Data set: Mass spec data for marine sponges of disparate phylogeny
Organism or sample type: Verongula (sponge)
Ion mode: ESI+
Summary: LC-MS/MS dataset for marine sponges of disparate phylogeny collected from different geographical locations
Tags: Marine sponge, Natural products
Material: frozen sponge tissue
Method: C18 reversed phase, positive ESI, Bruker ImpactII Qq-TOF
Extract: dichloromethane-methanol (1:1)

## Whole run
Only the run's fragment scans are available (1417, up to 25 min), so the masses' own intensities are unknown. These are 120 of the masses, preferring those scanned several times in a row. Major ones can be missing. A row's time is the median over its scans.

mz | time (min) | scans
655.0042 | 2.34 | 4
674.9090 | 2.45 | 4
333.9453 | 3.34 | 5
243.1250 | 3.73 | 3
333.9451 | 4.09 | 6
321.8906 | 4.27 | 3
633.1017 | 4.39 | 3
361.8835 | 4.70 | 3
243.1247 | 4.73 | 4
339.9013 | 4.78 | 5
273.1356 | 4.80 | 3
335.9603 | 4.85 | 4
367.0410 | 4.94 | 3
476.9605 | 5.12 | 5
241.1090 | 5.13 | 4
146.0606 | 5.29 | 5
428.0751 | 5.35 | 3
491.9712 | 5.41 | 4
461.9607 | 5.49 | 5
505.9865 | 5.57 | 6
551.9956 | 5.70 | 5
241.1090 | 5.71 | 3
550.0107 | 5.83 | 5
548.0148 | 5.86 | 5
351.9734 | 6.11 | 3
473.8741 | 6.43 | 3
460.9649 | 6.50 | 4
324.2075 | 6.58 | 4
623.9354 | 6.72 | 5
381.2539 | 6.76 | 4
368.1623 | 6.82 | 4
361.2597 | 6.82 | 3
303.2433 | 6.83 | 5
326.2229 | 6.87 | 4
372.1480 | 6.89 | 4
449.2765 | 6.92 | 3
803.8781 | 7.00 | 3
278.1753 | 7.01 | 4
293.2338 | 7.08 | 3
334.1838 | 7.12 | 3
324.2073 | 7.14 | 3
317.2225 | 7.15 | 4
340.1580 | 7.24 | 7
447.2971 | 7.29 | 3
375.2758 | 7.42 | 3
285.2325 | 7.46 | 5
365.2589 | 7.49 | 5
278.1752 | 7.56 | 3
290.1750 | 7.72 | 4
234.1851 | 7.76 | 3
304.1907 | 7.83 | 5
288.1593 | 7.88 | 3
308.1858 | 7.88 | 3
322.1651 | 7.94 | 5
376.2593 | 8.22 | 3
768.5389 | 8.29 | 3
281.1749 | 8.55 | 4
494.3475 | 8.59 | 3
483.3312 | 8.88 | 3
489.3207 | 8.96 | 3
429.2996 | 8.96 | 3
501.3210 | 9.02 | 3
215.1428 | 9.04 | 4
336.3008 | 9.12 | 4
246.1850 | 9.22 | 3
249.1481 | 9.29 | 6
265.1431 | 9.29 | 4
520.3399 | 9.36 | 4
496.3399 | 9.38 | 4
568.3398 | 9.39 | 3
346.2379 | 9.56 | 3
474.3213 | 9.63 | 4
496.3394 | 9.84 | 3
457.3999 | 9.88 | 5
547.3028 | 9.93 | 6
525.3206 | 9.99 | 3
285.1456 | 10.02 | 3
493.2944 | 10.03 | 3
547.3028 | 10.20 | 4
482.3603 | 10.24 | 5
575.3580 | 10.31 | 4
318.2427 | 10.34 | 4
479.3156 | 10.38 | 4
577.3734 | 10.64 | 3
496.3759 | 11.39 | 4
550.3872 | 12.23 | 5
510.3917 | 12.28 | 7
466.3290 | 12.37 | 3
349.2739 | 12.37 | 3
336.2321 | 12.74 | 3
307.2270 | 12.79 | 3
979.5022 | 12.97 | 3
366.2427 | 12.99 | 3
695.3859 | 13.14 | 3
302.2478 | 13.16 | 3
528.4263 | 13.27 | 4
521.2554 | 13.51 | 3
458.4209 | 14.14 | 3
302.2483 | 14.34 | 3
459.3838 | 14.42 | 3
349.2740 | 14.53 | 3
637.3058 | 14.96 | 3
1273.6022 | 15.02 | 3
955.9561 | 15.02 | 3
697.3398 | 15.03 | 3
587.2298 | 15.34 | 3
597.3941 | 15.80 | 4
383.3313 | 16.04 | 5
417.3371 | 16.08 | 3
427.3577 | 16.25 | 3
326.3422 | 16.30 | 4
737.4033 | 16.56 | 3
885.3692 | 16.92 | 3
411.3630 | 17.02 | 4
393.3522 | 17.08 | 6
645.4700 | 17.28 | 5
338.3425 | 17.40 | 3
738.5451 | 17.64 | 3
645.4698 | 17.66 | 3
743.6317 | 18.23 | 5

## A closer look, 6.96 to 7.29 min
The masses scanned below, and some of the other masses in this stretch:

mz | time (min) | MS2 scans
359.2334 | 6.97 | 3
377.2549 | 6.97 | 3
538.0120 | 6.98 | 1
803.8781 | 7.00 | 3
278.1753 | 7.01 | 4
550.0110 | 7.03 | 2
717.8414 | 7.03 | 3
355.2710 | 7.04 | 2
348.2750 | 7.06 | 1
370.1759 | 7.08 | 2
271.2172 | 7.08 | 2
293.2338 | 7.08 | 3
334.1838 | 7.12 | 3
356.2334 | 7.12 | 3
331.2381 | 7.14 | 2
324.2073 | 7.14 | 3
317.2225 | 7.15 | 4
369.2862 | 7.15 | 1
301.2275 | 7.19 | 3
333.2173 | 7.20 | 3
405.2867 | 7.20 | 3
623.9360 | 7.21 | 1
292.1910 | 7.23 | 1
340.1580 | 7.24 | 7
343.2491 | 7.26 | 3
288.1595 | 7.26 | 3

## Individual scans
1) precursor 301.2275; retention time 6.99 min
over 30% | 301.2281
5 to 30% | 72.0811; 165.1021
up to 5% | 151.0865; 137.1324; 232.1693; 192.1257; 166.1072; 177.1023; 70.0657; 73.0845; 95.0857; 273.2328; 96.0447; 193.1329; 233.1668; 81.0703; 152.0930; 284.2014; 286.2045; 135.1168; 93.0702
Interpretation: The ion is C19H29N2O+. Estimated probability 0.97.
Annotated peaks: 301.2281 = C19H29N2O+ precursor; 273.2328 = C18H29N2+; 232.1693 = C15H22NO+; 193.1329 = C11H17N2O+; 177.1023 = C10H13N2O+; 165.1021 = C9H13N2O+; 151.0865 = C8H11N2O+; 137.1324 = C10H17+; 96.0447 = C5H6NO+; 95.0857 = C7H11+; 81.0703 = C6H9+; 72.0811 = C4H10N+; 70.0657 = C4H8N+

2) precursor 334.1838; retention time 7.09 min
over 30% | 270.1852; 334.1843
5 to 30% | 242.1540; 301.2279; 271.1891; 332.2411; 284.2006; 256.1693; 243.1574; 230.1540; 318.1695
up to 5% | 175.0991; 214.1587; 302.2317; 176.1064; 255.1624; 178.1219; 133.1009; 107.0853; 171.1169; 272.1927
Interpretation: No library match. Ranked ion formulas (unconfirmed): C19H28NO2S+, score 0.49.

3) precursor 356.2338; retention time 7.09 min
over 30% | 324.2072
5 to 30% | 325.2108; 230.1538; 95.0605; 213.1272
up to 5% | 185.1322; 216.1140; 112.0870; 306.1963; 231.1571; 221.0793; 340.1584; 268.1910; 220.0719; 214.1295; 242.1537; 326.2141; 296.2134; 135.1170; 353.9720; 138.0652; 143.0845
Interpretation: Likely formula C21H29N3O2 ([M+H]+, ion C21H30N3O2+). Estimated probability 0.95.
Annotated peaks: 324.2072 = C20H26N3O+; 230.1538 = C15H20NO+; 213.1272 = C15H17O+; 185.1322 = C14H17+; 95.0605 = C5H7N2+

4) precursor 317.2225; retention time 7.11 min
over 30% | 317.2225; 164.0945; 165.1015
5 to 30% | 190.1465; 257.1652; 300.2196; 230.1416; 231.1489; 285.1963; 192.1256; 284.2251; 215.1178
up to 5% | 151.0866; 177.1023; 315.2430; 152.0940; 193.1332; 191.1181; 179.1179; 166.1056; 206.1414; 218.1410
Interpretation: Tentative composition C19H29N2O2+. This ion alone may not settle the call. Estimated probability 0.53.
Annotated peaks: 317.2225 = C19H29N2O2+ precursor; 300.2196 = C19H28N2O+•; 285.1963 = C18H25N2O+; 257.1652 = C16H21N2O+; 231.1489 = C14H19N2O+; 230.1416 = C14H18N2O+•; 215.1178 = C13H15N2O+; 193.1332 = C11H17N2O+; 192.1256 = C11H16N2O+•; 191.1181 = C11H15N2O+; 190.1465 = C12H18N2+•; 179.1179 = C10H15N2O+; 177.1023 = C10H13N2O+; 165.1015 = C9H13N2O+; 164.0945 = C9H12N2O+•; 151.0866 = C8H11N2O+

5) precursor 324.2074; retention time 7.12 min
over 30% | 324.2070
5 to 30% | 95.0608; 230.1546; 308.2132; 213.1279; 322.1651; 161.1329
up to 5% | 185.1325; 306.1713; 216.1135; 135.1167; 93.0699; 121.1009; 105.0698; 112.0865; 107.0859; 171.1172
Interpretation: The ion is C20H26N3O+. Estimated probability 0.98.
Annotated peaks: 324.2070 = C20H26N3O+ precursor; 230.1546 = C15H20NO+; 216.1135 = C12H14N3O+; 213.1279 = C15H17O+; 185.1325 = C14H17+; 171.1172 = C13H15+; 161.1329 = C12H17+; 135.1167 = C10H15+; 121.1009 = C9H13+; 112.0865 = C5H10N3+; 107.0859 = C8H11+; 105.0698 = C8H9+; 95.0608 = C5H7N2+; 93.0699 = C7H9+

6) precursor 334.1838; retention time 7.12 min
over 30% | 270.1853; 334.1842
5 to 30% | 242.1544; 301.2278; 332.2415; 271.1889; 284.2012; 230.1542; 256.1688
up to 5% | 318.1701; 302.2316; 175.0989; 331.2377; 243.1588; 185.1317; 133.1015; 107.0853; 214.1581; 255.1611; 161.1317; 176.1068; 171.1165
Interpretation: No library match. Ranked ion formulas (unconfirmed): C19H28NO2S+, score 0.55. Top candidate: [M+H]+ of C19H27NO2S. If C19H28NO2S+: peaks explained: 284.2012 C19H26NO+, 270.1853 C18H24NO+, 256.1688 C17H22NO+, 242.1544 C16H20NO+, 230.1542 C15H20NO+.

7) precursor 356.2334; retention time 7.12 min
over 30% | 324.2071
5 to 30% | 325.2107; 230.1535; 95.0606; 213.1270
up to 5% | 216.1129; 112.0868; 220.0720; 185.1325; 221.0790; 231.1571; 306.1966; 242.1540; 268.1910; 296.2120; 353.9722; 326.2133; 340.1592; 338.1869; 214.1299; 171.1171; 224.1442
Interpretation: Likely formula C21H29N3O2 ([M+H]+, ion C21H30N3O2+). Estimated probability 0.95.
Annotated peaks: 324.2071 = C20H26N3O+; 230.1535 = C15H20NO+; 216.1129 = C12H14N3O+; 213.1270 = C15H17O+; 95.0606 = C5H7N2+

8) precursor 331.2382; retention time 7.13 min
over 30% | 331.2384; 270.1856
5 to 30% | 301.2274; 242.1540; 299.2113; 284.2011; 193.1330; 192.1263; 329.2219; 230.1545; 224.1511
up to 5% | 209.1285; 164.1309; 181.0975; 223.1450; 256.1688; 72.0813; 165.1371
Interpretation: Likely formula C20H30N2O2 ([M+H]+, ion C20H31N2O2+). Estimated probability 0.84.
Annotated peaks: 331.2384 = C20H31N2O2+ precursor; 301.2274 = C19H29N2O+; 299.2113 = C19H27N2O+; 284.2011 = C19H26NO+; 270.1856 = C18H24NO+; 256.1688 = C17H22NO+; 242.1540 = C16H20NO+; 230.1545 = C15H20NO+; 224.1511 = C12H20N2O2+•; 209.1285 = C11H17N2O2+; 193.1330 = C11H17N2O+; 192.1263 = C11H16N2O+•; 181.0975 = C9H13N2O2+; 164.1309 = C10H16N2+•; 72.0813 = C4H10N+

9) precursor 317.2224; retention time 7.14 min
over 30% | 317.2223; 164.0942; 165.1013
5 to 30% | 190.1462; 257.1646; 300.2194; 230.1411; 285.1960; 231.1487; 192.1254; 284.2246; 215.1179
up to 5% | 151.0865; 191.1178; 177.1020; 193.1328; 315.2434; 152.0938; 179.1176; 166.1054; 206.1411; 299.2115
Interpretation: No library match. No formula scored well. Losses from the precursor: CH4O to 285.1960. Low-mass fragments fit 151.0865 C8H11N2O+.

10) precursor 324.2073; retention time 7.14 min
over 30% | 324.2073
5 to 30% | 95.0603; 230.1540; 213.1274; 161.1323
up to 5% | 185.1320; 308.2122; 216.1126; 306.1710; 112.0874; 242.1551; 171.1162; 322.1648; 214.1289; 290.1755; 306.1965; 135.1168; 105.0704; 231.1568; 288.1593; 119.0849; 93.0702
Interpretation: The ion is C20H26N3O+. Estimated probability 0.98.
Annotated peaks: 324.2073 = C20H26N3O+ precursor; 306.1965 = C20H24N3+; 230.1540 = C15H20NO+; 216.1126 = C12H14N3O+; 213.1274 = C15H17O+; 185.1320 = C14H17+; 171.1162 = C13H15+; 161.1323 = C12H17+; 135.1168 = C10H15+; 119.0849 = C9H11+; 112.0874 = C5H10N3+; 105.0704 = C8H9+; 95.0603 = C5H7N2+; 93.0702 = C7H9+

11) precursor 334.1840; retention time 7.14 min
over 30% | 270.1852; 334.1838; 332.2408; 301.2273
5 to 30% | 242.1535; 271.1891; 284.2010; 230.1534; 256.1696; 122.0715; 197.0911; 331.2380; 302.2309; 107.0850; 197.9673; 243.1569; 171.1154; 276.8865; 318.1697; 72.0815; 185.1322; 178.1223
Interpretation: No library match. No formula scored well. Low-mass fragments fit 122.0715 C6H8N3+, 107.0850 C8H11+.

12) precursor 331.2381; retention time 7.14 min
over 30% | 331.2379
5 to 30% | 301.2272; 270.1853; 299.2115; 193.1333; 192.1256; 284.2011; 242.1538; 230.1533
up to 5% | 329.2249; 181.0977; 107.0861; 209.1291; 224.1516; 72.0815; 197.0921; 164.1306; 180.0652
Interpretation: Likely formula C20H30N2O2 ([M+H]+, ion C20H31N2O2+). Estimated probability 0.84.
Annotated peaks: 331.2379 = C20H31N2O2+ precursor; 301.2272 = C19H29N2O+; 299.2115 = C19H27N2O+; 284.2011 = C19H26NO+; 270.1853 = C18H24NO+; 242.1538 = C16H20NO+; 230.1533 = C15H20NO+; 224.1516 = C12H20N2O2+•; 209.1291 = C11H17N2O2+; 193.1333 = C11H17N2O+; 192.1256 = C11H16N2O+•; 181.0977 = C9H13N2O2+; 164.1306 = C10H16N2+•; 107.0861 = C8H11+; 72.0815 = C4H10N+

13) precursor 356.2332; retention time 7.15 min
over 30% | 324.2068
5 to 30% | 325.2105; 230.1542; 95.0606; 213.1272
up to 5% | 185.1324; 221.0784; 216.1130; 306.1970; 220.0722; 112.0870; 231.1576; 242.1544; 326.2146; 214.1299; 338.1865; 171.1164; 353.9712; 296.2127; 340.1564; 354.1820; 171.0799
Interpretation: Likely formula C21H29N3O2 ([M+H]+, ion C21H30N3O2+). Estimated probability 0.96.
Annotated peaks: 324.2068 = C20H26N3O+; 230.1542 = C15H20NO+; 213.1272 = C15H17O+; 95.0606 = C5H7N2+

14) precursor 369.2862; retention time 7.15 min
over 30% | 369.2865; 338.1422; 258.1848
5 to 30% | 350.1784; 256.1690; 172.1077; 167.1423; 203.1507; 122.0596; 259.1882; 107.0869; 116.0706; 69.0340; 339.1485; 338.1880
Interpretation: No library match. No formula scored well. Low-mass fragments fit 172.1077 C7H14N3O2+, 122.0596 C7H8NO+, 116.0706 C5H10NO2+, 69.0340 C4H5O+.

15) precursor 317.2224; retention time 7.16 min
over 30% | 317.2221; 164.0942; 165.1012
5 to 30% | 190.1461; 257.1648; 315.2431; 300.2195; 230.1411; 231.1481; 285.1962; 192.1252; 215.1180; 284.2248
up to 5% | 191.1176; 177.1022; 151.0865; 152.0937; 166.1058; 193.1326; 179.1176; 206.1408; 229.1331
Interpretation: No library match. No formula scored well. Losses from the precursor: CH4O to 285.1962. Low-mass fragments fit 151.0865 C8H11N2O+.

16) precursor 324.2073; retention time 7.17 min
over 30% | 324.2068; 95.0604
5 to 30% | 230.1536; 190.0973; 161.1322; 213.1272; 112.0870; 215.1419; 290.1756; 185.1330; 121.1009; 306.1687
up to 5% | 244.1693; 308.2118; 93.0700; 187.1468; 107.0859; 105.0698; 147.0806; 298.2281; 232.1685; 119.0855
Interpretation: The ion is C20H26N3O+. Estimated probability 0.98.
Annotated peaks: 324.2068 = C20H26N3O+ precursor; 244.1693 = C16H22NO+; 230.1536 = C15H20NO+; 215.1419 = C13H17N3+•; 213.1272 = C15H17O+; 190.0973 = C10H12N3O+; 185.1330 = C14H17+; 161.1322 = C12H17+; 147.0806 = C10H11O+; 121.1009 = C9H13+; 119.0855 = C9H11+; 112.0870 = C5H10N3+; 107.0859 = C8H11+; 105.0698 = C8H9+; 95.0604 = C5H7N2+; 93.0700 = C7H9+

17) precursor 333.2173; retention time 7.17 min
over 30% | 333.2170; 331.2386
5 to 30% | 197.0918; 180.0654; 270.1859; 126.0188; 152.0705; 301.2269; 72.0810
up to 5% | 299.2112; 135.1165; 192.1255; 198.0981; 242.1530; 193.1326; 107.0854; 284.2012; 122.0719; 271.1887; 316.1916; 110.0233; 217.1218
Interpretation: The ion is C19H29N2O3+. This ion alone may not settle the call. Estimated probability 0.96.
Annotated peaks: 333.2170 = C19H29N2O3+ precursor; 316.1916 = C19H26NO3+; 270.1859 = C18H24NO+; 242.1530 = C16H20NO+; 217.1218 = C14H17O2+; 197.0918 = C9H13N2O3+; 193.1326 = C11H17N2O+; 180.0654 = C9H10NO3+; 152.0705 = C8H10NO2+; 135.1165 = C10H15+; 126.0188 = C5H4NO3+; 110.0233 = C5H4NO2+; 107.0854 = C8H11+; 72.0810 = C4H10N+

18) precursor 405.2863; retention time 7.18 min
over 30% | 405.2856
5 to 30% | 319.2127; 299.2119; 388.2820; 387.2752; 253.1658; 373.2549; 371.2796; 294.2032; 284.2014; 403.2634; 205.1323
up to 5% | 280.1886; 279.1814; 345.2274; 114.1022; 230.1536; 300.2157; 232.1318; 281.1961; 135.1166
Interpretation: Tentative composition C22H37N4O3+. Estimated probability 0.53.
Annotated peaks: 405.2856 = C22H37N4O3+ precursor; 388.2820 = C22H36N4O2+•; 387.2752 = C22H35N4O2+; 345.2274 = C19H29N4O2+; 319.2127 = C17H27N4O2+; 299.2119 = C19H27N2O+; 284.2014 = C19H26NO+; 281.1961 = C14H25N4O2+; 280.1886 = C14H24N4O2+•; 279.1814 = C14H23N4O2+; 253.1658 = C12H21N4O2+; 232.1318 = C12H16N4O+•; 230.1536 = C15H20NO+; 135.1166 = C10H15+; 114.1022 = C5H12N3+

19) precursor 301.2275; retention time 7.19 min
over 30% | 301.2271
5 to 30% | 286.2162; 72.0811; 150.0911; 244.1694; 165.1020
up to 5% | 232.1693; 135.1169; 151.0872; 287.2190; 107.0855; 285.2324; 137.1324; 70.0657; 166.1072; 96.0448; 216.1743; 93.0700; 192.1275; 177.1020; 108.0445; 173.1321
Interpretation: The ion is C19H29N2O+. This scan alone may not settle the call. Estimated probability 0.93.
Annotated peaks: 301.2271 = C19H29N2O+ precursor; 244.1694 = C16H22NO+; 232.1693 = C15H22NO+; 216.1743 = C15H22N+; 177.1020 = C10H13N2O+; 173.1321 = C13H17+; 165.1020 = C9H13N2O+; 151.0872 = C8H11N2O+; 150.0911 = C9H12NO+; 137.1324 = C10H17+; 135.1169 = C10H15+; 108.0445 = C6H6NO+; 107.0855 = C8H11+; 96.0448 = C5H6NO+; 93.0700 = C7H9+; 72.0811 = C4H10N+; 70.0657 = C4H8N+

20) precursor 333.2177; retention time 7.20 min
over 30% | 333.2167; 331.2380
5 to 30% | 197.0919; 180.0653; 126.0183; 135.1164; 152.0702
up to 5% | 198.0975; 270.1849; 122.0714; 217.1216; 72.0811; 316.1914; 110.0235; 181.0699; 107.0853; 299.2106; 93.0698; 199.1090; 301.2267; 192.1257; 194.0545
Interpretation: The ion is C19H29N2O3+. This ion alone may not settle the call. Estimated probability 0.94.
Annotated peaks: 333.2167 = C19H29N2O3+ precursor; 316.1914 = C19H26NO3+; 270.1849 = C18H24NO+; 217.1216 = C14H17O2+; 197.0919 = C9H13N2O3+; 180.0653 = C9H10NO3+; 152.0702 = C8H10NO2+; 135.1164 = C10H15+; 126.0183 = C5H4NO3+; 110.0235 = C5H4NO2+; 107.0853 = C8H11+; 93.0698 = C7H9+; 72.0811 = C4H10N+

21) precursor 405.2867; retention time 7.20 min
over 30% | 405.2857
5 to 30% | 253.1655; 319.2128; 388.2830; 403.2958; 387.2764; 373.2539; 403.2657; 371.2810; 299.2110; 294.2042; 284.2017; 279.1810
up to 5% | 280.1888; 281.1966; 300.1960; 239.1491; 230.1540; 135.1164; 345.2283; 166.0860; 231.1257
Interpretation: Tentative composition C22H37N4O3+. Estimated probability 0.53.
Annotated peaks: 405.2857 = C22H37N4O3+ precursor; 388.2830 = C22H36N4O2+•; 387.2764 = C22H35N4O2+; 345.2283 = C19H29N4O2+; 319.2128 = C17H27N4O2+; 300.1960 = C19H26NO2+; 299.2110 = C19H27N2O+; 294.2042 = C15H26N4O2+•; 284.2017 = C19H26NO+; 281.1966 = C14H25N4O2+; 280.1888 = C14H24N4O2+•; 279.1810 = C14H23N4O2+; 253.1655 = C12H21N4O2+; 231.1257 = C14H17NO2+•; 230.1540 = C15H20NO+; 166.0860 = C9H12NO2+; 135.1164 = C10H15+

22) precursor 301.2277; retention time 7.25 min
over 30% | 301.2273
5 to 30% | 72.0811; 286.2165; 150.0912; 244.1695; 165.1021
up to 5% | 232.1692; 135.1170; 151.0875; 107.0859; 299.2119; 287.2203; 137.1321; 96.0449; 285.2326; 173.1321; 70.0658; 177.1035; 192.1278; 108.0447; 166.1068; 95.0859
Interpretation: Tentative composition C19H29N2O+. This scan alone may not settle the call. Estimated probability 0.79.
Annotated peaks: 301.2273 = C19H29N2O+ precursor; 244.1695 = C16H22NO+; 232.1692 = C15H22NO+; 173.1321 = C13H17+; 165.1021 = C9H13N2O+; 150.0912 = C9H12NO+; 137.1321 = C10H17+; 135.1170 = C10H15+; 108.0447 = C6H6NO+; 107.0859 = C8H11+; 96.0449 = C5H6NO+; 95.0859 = C7H11+; 72.0811 = C4H10N+; 70.0658 = C4H8N+

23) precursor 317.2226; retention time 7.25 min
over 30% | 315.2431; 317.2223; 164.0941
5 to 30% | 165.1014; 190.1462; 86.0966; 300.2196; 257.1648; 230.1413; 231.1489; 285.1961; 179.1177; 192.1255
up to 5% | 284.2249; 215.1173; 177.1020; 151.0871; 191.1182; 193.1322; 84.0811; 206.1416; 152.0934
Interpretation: The ion is C19H29N2O2+. This ion alone may not settle the call.

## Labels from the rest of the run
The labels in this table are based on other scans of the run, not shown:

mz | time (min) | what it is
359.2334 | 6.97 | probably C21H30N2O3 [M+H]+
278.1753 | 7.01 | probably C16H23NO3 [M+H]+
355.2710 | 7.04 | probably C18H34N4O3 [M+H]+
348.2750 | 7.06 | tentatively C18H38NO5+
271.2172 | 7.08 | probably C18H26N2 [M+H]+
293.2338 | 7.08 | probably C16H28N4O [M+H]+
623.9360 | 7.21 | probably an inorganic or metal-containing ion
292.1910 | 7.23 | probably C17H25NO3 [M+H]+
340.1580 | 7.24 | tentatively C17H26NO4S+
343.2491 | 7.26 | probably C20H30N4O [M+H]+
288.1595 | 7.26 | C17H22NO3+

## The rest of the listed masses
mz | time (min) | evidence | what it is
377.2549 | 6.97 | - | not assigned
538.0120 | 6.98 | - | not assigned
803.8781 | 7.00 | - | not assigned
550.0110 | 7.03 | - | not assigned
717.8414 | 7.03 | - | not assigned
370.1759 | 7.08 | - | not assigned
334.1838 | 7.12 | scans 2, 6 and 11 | not assigned
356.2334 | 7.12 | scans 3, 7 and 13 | probably C21H29N3O2 [M+H]+
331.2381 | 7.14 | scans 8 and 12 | probably C20H30N2O2 [M+H]+
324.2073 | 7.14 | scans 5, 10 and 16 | C20H26N3O+
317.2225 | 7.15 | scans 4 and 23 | tentatively C19H29N2O2+
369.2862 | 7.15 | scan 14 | not assigned
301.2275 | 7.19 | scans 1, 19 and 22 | C19H29N2O+
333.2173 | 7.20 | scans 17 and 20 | probably C19H29N2O3+
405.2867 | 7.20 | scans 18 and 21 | tentatively C22H37N4O3+